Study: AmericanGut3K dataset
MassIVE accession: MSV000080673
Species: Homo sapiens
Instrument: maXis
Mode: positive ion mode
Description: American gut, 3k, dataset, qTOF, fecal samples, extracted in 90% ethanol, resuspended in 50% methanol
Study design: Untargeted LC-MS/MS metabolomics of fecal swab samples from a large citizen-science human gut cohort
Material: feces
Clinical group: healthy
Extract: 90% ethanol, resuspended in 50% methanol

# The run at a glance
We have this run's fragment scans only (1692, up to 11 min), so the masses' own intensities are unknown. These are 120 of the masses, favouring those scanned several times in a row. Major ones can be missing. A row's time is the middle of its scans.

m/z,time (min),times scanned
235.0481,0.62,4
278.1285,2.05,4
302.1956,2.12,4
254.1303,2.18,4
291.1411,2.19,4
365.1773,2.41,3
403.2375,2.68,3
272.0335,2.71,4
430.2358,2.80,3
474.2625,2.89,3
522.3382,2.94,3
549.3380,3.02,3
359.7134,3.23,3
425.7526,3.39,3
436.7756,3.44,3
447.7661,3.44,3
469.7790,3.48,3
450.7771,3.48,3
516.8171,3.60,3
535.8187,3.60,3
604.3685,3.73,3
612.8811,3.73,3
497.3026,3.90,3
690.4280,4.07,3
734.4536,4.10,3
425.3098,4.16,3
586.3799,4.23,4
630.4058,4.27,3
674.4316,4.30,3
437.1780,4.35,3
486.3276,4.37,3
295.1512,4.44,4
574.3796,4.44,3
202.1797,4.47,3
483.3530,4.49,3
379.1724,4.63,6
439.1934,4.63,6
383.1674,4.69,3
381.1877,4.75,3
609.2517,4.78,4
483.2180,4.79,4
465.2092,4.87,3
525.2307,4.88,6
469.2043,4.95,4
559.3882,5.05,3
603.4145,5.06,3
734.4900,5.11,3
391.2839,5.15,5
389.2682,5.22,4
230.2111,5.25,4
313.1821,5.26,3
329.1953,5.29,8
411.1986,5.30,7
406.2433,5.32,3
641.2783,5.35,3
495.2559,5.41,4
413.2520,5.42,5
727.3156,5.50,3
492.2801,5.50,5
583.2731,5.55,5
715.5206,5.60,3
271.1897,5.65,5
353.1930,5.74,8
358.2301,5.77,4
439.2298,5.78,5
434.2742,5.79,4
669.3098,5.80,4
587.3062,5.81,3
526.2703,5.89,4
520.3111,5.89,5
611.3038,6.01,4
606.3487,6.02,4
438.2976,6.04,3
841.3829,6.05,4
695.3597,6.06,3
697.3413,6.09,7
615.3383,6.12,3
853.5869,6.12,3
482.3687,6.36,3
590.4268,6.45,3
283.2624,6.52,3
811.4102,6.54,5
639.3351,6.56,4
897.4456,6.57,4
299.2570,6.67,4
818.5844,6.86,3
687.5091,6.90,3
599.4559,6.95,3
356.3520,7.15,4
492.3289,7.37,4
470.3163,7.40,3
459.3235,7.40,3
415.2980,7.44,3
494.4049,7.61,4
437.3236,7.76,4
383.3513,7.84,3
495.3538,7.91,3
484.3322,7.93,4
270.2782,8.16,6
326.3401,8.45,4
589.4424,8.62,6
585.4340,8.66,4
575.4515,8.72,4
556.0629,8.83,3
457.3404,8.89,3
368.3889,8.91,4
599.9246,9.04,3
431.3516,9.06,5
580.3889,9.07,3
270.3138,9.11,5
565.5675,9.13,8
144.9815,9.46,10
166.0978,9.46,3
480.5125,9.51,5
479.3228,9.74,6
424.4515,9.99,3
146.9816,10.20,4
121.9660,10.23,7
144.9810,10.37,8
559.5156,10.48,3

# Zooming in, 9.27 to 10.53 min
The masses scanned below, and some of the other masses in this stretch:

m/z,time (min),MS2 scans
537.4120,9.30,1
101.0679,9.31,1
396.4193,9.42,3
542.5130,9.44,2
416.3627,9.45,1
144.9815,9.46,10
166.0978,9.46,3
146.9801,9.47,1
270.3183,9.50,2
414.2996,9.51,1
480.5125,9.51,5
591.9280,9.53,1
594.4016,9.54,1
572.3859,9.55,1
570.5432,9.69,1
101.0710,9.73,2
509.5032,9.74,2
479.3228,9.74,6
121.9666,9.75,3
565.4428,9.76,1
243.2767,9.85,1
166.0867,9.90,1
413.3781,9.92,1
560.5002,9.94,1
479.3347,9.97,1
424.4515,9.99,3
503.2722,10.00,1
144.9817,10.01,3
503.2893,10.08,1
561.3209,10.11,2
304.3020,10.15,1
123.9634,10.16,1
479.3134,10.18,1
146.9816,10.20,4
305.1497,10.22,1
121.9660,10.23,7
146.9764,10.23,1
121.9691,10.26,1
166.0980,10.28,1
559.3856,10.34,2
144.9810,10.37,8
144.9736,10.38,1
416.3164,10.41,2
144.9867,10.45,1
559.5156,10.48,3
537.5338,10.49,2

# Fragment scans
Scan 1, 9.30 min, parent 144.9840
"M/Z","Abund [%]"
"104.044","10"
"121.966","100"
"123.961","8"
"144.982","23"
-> Ion formula probably C5H2N2NaS+. This scan alone may not settle the call. Much of the strong signal is not assigned to this ion.

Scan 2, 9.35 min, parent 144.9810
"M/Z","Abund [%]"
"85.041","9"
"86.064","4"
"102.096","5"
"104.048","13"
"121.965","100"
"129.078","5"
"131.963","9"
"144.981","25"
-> Reads as inorganic or metal-containing ion. Estimated probability 0.80.

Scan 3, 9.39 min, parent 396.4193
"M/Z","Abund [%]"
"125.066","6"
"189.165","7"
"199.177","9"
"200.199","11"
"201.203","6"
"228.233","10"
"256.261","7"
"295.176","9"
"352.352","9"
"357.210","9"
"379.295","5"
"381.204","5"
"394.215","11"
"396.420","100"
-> Ion formula probably C26H54NO+.

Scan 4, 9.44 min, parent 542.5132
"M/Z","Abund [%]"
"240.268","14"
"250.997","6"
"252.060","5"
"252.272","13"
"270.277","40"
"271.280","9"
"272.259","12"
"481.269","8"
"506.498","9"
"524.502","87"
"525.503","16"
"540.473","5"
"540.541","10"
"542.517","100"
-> Probably Cer 33:0;O3, C33H67NO4, as [M+H]+. This scan alone may not settle the call. Estimated probability 0.70.
Annotated peaks:
240.268 C16H34N+
272.259 C16H34NO2+
524.502 C33H66NO3+ (loss of H2O)
542.517 precursor

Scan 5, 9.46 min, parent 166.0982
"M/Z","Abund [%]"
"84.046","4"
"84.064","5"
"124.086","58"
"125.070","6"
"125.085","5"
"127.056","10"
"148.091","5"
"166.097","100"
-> C8H12N3O+; most likely C8H11N3O as [M+H]+. No structure assigned. This scan alone may not settle the call. Estimated probability 0.83.
Annotated peaks:
124.086 C6H10N3+ (loss of C2H2O)
125.070 C6H9N2O+ (loss of C2H3N)
166.097 precursor

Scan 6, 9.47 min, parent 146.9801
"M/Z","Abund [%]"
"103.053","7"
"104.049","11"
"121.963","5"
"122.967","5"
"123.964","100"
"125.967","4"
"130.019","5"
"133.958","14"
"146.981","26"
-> Reads as inorganic or metal-containing ion. Estimated probability 0.80.

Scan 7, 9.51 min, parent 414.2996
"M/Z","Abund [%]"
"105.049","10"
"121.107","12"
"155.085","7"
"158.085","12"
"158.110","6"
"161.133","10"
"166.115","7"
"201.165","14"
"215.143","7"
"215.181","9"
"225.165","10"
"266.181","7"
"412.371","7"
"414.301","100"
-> Ion formula C26H40NO3+; adduct and structure open. This scan alone may not settle the call.

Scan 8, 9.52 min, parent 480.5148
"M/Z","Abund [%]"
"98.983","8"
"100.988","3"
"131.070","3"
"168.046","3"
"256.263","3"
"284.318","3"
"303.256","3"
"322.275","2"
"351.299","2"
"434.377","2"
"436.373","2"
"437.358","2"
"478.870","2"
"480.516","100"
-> Ion formula probably C32H66NO+. This scan alone may not settle the call.

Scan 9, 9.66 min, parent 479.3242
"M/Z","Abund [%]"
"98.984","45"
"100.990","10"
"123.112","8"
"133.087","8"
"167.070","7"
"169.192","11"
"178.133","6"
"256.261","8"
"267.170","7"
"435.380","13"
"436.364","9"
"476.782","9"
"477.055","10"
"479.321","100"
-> Ion formula probably C28H44N2NaO3+. This ion alone may not settle the call.

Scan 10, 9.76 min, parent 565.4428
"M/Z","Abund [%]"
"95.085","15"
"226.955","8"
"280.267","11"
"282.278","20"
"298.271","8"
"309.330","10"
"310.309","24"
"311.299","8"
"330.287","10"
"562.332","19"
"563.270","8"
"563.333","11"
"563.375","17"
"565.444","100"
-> Ion formula probably C32H62NaO6+. This ion alone may not settle the call.

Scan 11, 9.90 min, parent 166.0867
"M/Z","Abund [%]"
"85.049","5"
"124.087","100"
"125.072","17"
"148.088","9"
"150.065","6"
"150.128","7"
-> Ion formula probably C9H12NO2+. This scan alone may not settle the call.

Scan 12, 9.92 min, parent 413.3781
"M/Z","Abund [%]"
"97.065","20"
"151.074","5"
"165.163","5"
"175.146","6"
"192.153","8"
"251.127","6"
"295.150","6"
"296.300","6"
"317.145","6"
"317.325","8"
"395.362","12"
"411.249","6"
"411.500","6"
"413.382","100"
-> By mass alone: 165.163 C12H21+, 97.065 C6H9O+.

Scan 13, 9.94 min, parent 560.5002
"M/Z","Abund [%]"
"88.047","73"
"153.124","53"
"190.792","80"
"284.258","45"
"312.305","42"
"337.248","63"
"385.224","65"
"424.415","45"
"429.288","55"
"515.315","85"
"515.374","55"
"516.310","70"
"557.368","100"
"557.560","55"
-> Ion formula probably C36H66NO3+. This scan alone may not settle the call.

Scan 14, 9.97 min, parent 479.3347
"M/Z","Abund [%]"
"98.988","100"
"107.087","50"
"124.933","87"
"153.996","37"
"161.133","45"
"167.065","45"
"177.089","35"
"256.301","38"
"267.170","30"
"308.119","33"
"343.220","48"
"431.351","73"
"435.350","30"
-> Ion formula probably C26H48NaO6+. This scan alone may not settle the call.

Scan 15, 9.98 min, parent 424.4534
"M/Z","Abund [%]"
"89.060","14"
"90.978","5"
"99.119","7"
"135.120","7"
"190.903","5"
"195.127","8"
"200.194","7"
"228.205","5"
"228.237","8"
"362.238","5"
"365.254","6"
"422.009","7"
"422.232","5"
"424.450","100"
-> Ion formula probably C28H58NO+. This scan alone may not settle the call.

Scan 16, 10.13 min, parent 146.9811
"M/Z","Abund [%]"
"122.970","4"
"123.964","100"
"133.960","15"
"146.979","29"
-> Reads as inorganic or metal-containing ion. Estimated probability 0.80.

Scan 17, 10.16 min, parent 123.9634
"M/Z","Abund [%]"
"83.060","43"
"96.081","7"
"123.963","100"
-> Reads as inorganic or metal-containing ion. This scan alone may not settle the call. Estimated probability 0.71.

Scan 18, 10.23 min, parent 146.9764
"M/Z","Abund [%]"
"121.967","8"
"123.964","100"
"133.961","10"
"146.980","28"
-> Reads as inorganic or metal-containing ion. Estimated probability 0.80.

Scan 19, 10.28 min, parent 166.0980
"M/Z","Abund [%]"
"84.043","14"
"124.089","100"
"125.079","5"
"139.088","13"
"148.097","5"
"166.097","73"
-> Ion formula probably C8H12N3O+. This scan alone may not settle the call.

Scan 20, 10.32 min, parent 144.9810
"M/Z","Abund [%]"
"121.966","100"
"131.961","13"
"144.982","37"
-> Reads as inorganic or metal-containing ion. Estimated probability 0.80.

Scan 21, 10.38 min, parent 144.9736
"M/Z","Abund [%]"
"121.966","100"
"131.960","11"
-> Reads as inorganic or metal-containing ion. Estimated probability 0.80.

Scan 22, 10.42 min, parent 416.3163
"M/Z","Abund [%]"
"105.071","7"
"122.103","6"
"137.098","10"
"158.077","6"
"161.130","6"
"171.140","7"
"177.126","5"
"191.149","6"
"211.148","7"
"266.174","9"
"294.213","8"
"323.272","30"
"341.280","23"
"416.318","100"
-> Ion formula C26H42NO3+; adduct and structure open. This scan alone may not settle the call.

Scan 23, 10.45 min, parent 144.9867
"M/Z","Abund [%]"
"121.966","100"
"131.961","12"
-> Reads as inorganic or metal-containing ion. Estimated probability 0.80.

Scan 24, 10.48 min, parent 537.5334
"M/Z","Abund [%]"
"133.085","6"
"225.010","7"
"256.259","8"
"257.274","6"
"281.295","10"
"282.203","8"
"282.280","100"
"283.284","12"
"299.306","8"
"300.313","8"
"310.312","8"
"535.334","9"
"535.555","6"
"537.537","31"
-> Ion formula C34H69N2O2+; adduct and structure open. This scan alone may not settle the call.

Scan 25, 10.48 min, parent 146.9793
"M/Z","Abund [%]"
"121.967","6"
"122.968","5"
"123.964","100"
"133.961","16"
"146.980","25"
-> Reads as inorganic or metal-containing ion. Estimated probability 0.80.

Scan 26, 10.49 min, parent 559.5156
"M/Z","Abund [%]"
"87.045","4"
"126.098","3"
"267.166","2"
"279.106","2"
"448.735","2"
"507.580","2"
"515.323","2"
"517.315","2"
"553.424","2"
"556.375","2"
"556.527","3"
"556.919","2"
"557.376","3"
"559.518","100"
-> Ion formula probably C34H68N2NaO2+. This ion alone may not settle the call.

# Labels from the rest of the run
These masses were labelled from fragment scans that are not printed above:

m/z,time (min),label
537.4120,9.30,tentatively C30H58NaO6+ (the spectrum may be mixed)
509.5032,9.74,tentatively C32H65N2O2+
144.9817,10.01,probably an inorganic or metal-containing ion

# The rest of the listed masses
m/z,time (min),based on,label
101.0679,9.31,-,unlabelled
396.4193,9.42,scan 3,tentatively C26H54NO+
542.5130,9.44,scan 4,"likely Cer 33:0;O3, C33H67NO4 [M+H]+"
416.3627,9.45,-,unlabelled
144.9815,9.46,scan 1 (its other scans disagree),tentatively C5H2N2NaS+ (the spectrum may be mixed)
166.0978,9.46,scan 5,probably C8H11N3O [M+H]+
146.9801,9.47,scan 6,probably an inorganic or metal-containing ion
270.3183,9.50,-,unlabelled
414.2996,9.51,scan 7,probably C26H40NO3+
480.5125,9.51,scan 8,tentatively C32H66NO+
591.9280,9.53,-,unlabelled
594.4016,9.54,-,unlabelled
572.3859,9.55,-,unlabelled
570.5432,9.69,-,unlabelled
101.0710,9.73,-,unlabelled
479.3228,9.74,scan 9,tentatively C28H44N2NaO3+
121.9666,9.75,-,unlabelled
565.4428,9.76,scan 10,tentatively C32H62NaO6+
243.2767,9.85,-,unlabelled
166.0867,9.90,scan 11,tentatively C9H12NO2+
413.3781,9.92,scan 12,unlabelled
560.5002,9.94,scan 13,tentatively C36H66NO3+
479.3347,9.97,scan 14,tentatively C26H48NaO6+
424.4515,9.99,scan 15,tentatively C28H58NO+
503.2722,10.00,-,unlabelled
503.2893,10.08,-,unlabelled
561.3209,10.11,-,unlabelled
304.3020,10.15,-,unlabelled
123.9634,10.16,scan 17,probably an inorganic or metal-containing ion
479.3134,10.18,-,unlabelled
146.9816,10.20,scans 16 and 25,probably an inorganic or metal-containing ion
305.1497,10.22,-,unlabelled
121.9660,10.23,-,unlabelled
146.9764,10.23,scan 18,probably an inorganic or metal-containing ion
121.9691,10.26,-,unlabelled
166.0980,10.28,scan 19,tentatively C8H12N3O+
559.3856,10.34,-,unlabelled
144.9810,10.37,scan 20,probably an inorganic or metal-containing ion
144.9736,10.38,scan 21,probably an inorganic or metal-containing ion
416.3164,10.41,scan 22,probably C26H42NO3+
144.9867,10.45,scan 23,probably an inorganic or metal-containing ion
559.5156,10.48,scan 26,tentatively C34H68N2NaO2+
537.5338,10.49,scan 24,probably C34H69N2O2+